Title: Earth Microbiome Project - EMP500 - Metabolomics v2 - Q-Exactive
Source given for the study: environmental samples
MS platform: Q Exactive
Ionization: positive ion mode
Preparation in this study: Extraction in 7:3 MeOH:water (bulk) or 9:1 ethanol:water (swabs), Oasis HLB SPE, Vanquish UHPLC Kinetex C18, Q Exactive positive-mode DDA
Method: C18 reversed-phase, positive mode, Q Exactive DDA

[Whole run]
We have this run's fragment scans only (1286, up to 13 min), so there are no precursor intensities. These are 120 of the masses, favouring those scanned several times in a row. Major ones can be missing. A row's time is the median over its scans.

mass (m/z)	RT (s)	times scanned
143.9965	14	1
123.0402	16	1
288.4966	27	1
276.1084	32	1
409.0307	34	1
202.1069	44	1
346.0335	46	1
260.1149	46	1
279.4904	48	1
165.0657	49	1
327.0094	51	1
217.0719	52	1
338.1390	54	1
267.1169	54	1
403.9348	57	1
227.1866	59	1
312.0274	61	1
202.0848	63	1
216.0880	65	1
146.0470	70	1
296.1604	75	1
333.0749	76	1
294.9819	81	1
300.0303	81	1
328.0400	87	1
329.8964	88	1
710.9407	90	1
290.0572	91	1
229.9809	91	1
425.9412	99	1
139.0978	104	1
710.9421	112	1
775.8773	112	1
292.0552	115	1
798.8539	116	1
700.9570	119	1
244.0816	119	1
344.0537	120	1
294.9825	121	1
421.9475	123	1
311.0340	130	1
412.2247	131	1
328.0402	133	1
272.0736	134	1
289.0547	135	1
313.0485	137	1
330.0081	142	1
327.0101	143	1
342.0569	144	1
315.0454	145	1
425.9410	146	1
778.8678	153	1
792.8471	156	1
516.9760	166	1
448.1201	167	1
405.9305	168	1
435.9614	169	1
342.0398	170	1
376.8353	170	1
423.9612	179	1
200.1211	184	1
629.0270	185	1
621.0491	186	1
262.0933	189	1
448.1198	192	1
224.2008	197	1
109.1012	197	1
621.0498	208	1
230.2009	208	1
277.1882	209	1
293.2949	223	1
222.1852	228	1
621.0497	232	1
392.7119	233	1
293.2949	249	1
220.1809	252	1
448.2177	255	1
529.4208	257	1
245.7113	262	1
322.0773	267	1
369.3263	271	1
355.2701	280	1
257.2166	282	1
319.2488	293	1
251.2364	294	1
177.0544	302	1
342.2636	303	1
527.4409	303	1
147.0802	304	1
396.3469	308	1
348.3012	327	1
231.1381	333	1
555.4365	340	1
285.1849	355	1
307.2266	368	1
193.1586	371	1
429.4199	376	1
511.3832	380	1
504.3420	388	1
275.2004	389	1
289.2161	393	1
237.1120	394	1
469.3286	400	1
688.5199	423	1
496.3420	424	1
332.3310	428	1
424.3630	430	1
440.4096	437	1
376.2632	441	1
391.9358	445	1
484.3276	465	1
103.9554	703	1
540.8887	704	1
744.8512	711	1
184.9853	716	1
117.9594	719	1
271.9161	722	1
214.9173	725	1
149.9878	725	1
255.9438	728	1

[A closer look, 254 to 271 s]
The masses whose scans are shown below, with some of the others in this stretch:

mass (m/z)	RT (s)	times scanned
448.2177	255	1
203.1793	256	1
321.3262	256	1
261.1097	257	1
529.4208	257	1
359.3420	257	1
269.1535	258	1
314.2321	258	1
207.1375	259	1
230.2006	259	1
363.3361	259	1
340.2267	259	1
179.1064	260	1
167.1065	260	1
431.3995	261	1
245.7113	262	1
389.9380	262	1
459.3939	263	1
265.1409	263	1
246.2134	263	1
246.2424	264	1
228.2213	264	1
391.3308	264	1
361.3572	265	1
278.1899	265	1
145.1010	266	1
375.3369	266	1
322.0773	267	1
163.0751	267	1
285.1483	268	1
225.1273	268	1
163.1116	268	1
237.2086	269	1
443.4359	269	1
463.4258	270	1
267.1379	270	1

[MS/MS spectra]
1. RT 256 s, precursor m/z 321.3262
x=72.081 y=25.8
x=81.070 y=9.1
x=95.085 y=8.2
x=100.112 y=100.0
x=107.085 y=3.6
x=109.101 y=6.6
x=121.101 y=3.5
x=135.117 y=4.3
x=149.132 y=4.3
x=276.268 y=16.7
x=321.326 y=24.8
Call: Ion formula C21H41N2+; adduct and structure open.
Fragment ions:
321.326: C21H41N2+ precursor
276.268: C19H34N+ (loss of C2H7N)
149.132: C11H17+
135.117: C10H15+
109.101: C8H13+
100.112: C6H14N+
95.085: C7H11+
81.070: C6H9+
72.081: C4H10N+

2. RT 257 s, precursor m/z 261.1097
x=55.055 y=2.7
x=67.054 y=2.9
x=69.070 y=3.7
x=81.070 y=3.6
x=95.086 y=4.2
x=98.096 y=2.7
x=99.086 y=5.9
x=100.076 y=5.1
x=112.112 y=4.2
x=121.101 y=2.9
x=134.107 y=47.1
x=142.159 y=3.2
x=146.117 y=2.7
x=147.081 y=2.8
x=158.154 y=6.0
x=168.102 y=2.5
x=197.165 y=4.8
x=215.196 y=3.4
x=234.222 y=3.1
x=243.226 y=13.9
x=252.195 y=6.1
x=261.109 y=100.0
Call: C13H18NaO4+; most likely C13H18O4 as [M+Na]+. No structure assigned. This scan alone may not settle the call.
Fragment ions:
261.109: C13H18NaO4+ precursor
147.081: C10H11O+
121.101: C9H13+
95.086: C7H11+
81.070: C6H9+
69.070: C5H9+
67.054: C5H7+
55.055: C4H7+

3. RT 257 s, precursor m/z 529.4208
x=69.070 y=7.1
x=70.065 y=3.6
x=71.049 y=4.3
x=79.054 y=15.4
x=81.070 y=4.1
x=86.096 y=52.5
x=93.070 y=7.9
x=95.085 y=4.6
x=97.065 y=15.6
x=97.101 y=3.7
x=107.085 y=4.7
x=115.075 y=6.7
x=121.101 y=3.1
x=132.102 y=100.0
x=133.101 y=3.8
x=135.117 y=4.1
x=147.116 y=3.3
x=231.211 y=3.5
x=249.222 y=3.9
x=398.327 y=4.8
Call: Candidate ion formulas, none certain: C29H57N2O6+ 0.87. If C29H57N2O6+: assigned ions: 398.327 C23H44NO4+, 135.117 C10H15+, 132.102 C6H14NO2+, 115.075 C6H11O2+, 107.085 C8H11+, 97.065 C6H9O+, 95.085 C7H11+, 93.070 C7H9+, 86.096 C5H12N+, 81.070 C6H9+, 79.054 C6H7+, 71.049 C4H7O+, 69.070 C5H9+. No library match.

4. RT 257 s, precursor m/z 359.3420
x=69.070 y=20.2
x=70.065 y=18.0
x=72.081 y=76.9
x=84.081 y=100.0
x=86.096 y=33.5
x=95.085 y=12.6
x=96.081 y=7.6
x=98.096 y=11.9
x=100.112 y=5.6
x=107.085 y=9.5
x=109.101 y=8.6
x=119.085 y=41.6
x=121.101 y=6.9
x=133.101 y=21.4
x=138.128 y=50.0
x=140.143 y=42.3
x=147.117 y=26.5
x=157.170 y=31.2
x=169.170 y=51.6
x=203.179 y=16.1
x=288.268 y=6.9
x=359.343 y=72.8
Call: C24H43N2+; most likely C24H42N2 as [M+H]+. No structure assigned. Likely class: Organonitrogen compounds.
Fragment ions:
359.343: C24H43N2+ precursor
288.268: C20H34N+ (loss of C4H9N)
203.179: C15H23+
169.170: C10H21N2+
157.170: C9H21N2+
147.117: C11H15+
140.143: C9H18N+
138.128: C9H16N+
133.101: C10H13+
121.101: C9H13+
119.085: C9H11+
109.101: C8H13+
107.085: C8H11+
100.112: C6H14N+
98.096: C6H12N+
96.081: C6H10N+
95.085: C7H11+
86.096: C5H12N+
84.081: C5H10N+
72.081: C4H10N+
70.065: C4H8N+
69.070: C5H9+

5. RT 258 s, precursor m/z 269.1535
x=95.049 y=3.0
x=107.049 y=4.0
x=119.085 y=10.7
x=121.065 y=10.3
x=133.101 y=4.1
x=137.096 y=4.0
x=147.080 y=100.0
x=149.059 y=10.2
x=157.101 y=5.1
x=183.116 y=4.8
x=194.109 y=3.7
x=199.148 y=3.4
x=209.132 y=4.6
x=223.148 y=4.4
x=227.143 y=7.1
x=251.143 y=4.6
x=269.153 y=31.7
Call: Ion formula C18H21O2+; adduct and structure open.
Fragment ions:
269.153: C18H21O2+ precursor
251.143: C18H19O+ (loss of H2O)
227.143: C16H19O+ (loss of C2H2O)
223.148: C17H19+ (loss of CH2O2)
209.132: C16H17+ (loss of C2H4O2)
183.116: C14H15+ (loss of C4H6O2)
157.101: C12H13+
149.059: C9H9O2+
147.080: C10H11O+
133.101: C10H13+
121.065: C8H9O+
119.085: C9H11+

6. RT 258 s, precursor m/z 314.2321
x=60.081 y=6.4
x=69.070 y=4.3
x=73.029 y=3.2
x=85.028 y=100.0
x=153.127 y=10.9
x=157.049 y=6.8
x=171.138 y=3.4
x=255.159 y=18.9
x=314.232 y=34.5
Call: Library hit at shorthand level: CAR 10:1 | C17H32NO4 | [M]+. The chain is known only by its carbons and double bonds. Compound class: acylcarnitine.
Fragment ions:
314.232: C17H32NO4+ precursor
255.159: C14H23O4+ (loss of C3H9N)
153.127: C10H17O+
85.028: C4H5O2+
60.081: C3H10N+

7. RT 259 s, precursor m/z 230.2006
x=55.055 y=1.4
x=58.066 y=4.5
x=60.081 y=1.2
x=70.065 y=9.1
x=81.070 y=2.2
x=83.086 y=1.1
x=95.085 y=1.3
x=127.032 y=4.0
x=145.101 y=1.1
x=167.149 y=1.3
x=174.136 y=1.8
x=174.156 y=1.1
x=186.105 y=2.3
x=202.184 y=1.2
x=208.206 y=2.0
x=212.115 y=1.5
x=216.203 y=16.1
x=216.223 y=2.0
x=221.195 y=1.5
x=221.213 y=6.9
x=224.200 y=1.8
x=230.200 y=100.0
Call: No formula scored well. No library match.

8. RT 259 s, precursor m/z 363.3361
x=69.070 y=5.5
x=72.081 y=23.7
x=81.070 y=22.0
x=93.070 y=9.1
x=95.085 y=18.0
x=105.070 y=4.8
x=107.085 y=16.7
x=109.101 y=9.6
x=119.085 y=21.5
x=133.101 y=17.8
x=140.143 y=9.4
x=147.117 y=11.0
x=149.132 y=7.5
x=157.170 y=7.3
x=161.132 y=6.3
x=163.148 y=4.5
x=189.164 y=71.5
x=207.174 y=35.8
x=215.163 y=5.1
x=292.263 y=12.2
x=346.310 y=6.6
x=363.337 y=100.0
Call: Candidate ion formulas, none certain: C23H43N2O+ 0.85. Top candidate: [M+H]+ of C23H42N2O. If C23H43N2O+: fragment formulas: 346.310 C23H40NO+, 292.263 C19H34NO+, 207.174 C14H23O+, 189.164 C14H21+, 163.148 C12H19+, 161.132 C12H17+, 157.170 C9H21N2+, 149.132 C11H17+, 147.117 C11H15+, 140.143 C9H18N+, 133.101 C10H13+, 119.085 C9H11+, 109.101 C8H13+, 107.085 C8H11+, 105.070 C8H9+, 95.085 C7H11+, 93.070 C7H9+, 81.070 C6H9+, 72.081 C4H10N+, 69.070 C5H9+. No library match.

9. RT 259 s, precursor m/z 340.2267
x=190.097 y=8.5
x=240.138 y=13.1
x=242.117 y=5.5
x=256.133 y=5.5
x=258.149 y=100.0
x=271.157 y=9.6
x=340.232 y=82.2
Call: Tentative composition C22H30NO2+.
Fragment ions:
258.149: C16H20NO2+ (loss of C6H10)
256.133: C16H18NO2+ (loss of C6H12)
242.117: C15H16NO2+ (loss of C7H14)
240.138: C16H18NO+

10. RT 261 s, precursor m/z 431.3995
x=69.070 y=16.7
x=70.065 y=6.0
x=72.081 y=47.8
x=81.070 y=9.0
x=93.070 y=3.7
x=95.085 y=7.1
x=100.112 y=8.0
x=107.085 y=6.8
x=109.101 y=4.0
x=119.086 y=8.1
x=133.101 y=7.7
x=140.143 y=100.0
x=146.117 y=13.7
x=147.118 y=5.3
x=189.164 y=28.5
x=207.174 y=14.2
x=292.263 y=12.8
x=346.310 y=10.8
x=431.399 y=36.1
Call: Tentative composition C28H51N2O+.
Fragment ions:
431.399: C28H51N2O+ precursor
346.310: C23H40NO+ (loss of C5H11N)
292.263: C19H34NO+
207.174: C14H23O+
189.164: C14H21+
140.143: C9H18N+
133.101: C10H13+
119.086: C9H11+
107.085: C8H11+
100.112: C6H14N+
95.085: C7H11+
81.070: C6H9+
72.081: C4H10N+
70.065: C4H8N+
69.070: C5H9+

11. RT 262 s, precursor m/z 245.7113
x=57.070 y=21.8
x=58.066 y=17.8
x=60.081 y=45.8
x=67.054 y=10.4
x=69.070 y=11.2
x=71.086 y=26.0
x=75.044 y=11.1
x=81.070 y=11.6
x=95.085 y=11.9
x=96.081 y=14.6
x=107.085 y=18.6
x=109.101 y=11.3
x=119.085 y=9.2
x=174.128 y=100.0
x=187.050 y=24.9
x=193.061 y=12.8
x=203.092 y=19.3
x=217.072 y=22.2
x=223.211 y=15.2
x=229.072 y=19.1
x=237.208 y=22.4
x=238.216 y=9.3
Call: No formula scored well. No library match.

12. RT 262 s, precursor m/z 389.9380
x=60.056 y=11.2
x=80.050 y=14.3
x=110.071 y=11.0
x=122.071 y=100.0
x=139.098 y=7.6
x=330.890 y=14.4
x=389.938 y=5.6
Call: Small ions: 139.098 C6H11N4+, 122.071 C6H8N3+, 110.071 C5H8N3+, 80.050 C5H6N+. No formula scored well. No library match.

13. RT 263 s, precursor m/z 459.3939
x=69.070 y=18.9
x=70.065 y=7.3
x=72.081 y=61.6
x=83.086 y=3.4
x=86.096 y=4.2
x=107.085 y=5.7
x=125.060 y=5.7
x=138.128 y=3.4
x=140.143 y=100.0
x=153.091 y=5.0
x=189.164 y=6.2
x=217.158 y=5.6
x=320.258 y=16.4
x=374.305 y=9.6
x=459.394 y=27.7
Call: C29H51N2O2+; most likely C29H50N2O2 as [M+H]+. No structure assigned.
Fragment ions:
459.394: C29H51N2O2+ precursor
374.305: C24H40NO2+ (loss of C5H11N)
320.258: C20H34NO2+
217.158: C15H21O+
189.164: C14H21+
153.091: C9H13O2+
140.143: C9H18N+
125.060: C7H9O2+
107.085: C8H11+
86.096: C5H12N+
72.081: C4H10N+
70.065: C4H8N+
69.070: C5H9+

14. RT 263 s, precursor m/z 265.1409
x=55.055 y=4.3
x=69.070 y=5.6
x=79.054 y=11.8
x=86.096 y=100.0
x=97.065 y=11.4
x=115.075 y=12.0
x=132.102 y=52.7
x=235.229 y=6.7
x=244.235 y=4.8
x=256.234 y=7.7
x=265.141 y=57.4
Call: Small ions: 132.102 C6H14NO2+, 115.075 C6H11O2+, 97.065 C6H9O+, 86.096 C5H12N+, 79.054 C6H7+, 69.070 C5H9+. Often a marker: 86.096 (leucine or isoleucine immonium); isomers are possible. No formula scored well. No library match.

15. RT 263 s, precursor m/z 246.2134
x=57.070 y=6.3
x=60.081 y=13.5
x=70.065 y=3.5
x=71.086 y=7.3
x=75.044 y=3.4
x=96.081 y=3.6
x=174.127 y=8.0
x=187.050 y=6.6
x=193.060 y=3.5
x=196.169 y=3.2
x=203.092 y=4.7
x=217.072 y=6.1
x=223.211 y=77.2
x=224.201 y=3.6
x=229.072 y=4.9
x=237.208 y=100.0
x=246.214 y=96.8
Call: No formula scored well. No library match.

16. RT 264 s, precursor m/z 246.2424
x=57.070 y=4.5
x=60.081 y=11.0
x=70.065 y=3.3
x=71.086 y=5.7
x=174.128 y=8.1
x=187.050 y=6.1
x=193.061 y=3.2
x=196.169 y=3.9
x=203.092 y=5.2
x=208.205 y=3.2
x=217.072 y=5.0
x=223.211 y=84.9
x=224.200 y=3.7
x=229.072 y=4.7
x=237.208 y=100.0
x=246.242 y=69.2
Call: Ion formula C14H32NO2+; adduct and structure open. This scan alone may not settle the call.

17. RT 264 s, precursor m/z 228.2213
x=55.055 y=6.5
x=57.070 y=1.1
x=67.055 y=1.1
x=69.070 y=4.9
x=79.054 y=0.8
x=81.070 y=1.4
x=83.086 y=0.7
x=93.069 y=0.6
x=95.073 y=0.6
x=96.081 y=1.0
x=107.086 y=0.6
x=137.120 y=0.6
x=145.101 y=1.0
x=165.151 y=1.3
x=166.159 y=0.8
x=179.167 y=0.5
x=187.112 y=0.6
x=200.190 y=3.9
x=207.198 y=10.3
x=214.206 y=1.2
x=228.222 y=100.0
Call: Neutral losses: C2H4 to 200.190. No formula scored well. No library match.

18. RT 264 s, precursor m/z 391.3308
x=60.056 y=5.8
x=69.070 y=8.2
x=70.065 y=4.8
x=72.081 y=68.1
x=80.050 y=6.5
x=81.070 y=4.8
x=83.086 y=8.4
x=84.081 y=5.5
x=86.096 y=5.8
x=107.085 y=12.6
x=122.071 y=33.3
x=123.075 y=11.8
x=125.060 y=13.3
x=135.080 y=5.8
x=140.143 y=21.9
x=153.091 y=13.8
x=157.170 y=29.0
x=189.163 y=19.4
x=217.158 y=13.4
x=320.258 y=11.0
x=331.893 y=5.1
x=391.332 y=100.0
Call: Small ions: 157.170 C9H21N2+, 140.143 C9H18N+, 135.080 C9H11O+, 125.060 C7H9O2+, 122.071 C6H8N3+, 107.085 C8H11+, 86.096 C5H12N+, 84.081 C5H10N+, 83.086 C6H11+, 81.070 C6H9+, 80.050 C5H6N+, 72.081 C4H10N+, 70.065 C4H8N+, 69.070 C5H9+. No formula scored well. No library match.

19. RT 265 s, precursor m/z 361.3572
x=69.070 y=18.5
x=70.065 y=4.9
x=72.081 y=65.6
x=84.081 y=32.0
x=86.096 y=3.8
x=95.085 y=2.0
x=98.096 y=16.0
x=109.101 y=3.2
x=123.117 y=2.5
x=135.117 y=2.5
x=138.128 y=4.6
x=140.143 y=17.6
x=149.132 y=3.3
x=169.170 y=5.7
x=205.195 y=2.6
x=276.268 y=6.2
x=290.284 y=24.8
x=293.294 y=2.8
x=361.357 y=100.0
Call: C24H45N2+; most likely C24H44N2 as [M+H]+. No structure assigned.
Fragment ions:
361.357: C24H45N2+ precursor
293.294: C19H37N2+ (loss of C5H8)
290.284: C20H36N+ (loss of C4H9N)
276.268: C19H34N+ (loss of C5H11N)
169.170: C10H21N2+
149.132: C11H17+
140.143: C9H18N+
138.128: C9H16N+
109.101: C8H13+
98.096: C6H12N+
86.096: C5H12N+
84.081: C5H10N+
72.081: C4H10N+
70.065: C4H8N+
69.070: C5H9+

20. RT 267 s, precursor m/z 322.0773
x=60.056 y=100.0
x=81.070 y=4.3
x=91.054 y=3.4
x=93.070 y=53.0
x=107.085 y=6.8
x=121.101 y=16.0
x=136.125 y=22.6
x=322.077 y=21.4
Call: C15H17ClN3OS+ fits the precursor's mass; [M+H]+ of C15H16ClN3OS. Structure not assigned.
Fragment ions:
322.077: C15H17ClN3OS+ precursor
121.101: C9H13+
107.085: C8H11+
93.070: C7H9+
81.070: C6H9+

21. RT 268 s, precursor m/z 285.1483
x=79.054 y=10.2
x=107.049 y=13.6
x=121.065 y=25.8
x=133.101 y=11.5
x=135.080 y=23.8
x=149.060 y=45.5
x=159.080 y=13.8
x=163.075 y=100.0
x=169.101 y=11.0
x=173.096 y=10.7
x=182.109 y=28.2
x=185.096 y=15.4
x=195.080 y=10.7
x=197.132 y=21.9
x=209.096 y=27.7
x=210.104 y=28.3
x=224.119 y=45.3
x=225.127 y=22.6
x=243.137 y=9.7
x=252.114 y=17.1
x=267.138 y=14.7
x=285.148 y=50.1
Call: Ion formula C18H21O3+; adduct and structure open.
Fragment ions:
285.148: C18H21O3+ precursor
267.138: C18H19O2+ (loss of H2O)
252.114: C17H16O2+•
243.137: C16H19O2+ (loss of C2H2O)
225.127: C16H17O+ (loss of C2H4O2)
224.119: C16H16O+•
210.104: C15H14O+•
209.096: C15H13O+ (loss of C3H8O2)
197.132: C15H17+ (loss of C3H4O3)
195.080: C14H11O+ (loss of C4H10O2)
185.096: C13H13O+
182.109: C14H14+•
173.096: C12H13O+
169.101: C13H13+
163.075: C10H11O2+
159.080: C11H11O+
149.060: C9H9O2+
135.080: C9H11O+
133.101: C10H13+
121.065: C8H9O+
107.049: C7H7O+
79.054: C6H7+

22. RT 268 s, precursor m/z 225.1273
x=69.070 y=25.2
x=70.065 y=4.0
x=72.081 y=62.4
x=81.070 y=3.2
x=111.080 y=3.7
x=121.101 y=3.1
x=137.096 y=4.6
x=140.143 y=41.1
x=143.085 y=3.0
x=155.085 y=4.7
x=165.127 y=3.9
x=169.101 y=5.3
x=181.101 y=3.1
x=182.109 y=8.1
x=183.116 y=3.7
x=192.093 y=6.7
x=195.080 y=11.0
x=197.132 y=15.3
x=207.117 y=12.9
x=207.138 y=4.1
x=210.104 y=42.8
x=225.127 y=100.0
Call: Tentative composition C16H17O+.
Fragment ions:
225.127: C16H17O+ precursor
210.104: C15H14O+•
207.117: C16H15+ (loss of H2O)
197.132: C15H17+ (loss of CO)
195.080: C14H11O+ (loss of C2H6)
192.093: C15H12+•
183.116: C14H15+ (loss of C2H2O)
182.109: C14H14+•
181.101: C14H13+ (loss of C2H4O)
169.101: C13H13+ (loss of C3H4O)
155.085: C12H11+ (loss of C4H6O)
143.085: C11H11+ (loss of C5H6O)
137.096: C9H13O+ (loss of C7H4)
121.101: C9H13+
111.080: C7H11O+
81.070: C6H9+
69.070: C5H9+

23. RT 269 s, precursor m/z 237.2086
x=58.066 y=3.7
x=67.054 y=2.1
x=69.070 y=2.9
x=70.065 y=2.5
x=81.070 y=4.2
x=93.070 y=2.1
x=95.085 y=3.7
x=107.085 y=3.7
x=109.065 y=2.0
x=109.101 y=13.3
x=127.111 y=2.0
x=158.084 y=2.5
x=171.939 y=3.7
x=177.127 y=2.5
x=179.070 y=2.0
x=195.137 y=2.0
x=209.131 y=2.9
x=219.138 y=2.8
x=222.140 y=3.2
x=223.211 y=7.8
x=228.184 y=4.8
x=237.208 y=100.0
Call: Small ions: 70.065 C4H8N+, 58.066 C3H8N+. Often a marker: 70.065 (proline immonium); isomers are possible. No formula scored well. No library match.

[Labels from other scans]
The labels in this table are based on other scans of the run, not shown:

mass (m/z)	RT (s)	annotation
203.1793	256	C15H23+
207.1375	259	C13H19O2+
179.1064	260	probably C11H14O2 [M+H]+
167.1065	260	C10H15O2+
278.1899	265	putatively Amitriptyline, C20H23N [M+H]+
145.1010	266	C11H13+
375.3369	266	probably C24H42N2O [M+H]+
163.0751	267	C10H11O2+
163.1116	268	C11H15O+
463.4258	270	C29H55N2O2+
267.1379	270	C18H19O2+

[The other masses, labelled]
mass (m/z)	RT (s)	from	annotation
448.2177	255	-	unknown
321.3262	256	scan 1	C21H41N2+
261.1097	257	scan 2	probably C13H18O4 [M+Na]+
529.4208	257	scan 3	unknown
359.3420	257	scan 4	probably C24H42N2 [M+H]+
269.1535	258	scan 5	C18H21O2+
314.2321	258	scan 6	putatively CAR 10:1, C17H32NO4 [M]+
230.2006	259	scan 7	unknown
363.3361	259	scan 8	unknown
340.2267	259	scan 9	tentatively C22H30NO2+
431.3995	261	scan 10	tentatively C28H51N2O+
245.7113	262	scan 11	unknown
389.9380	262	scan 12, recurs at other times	unknown (perhaps background, or a peak's tail)
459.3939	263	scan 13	probably C29H50N2O2 [M+H]+
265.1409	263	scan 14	unknown
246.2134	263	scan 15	unknown
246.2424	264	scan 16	probably C14H32NO2+
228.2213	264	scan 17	unknown
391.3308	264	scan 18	unknown
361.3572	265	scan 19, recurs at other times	probably C24H44N2 [M+H]+ (perhaps background, or a peak's tail)
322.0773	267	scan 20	probably C15H16ClN3OS [M+H]+
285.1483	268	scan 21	C18H21O3+
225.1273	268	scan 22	tentatively C16H17O+
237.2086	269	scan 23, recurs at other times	unknown (perhaps background, or a peak's tail)
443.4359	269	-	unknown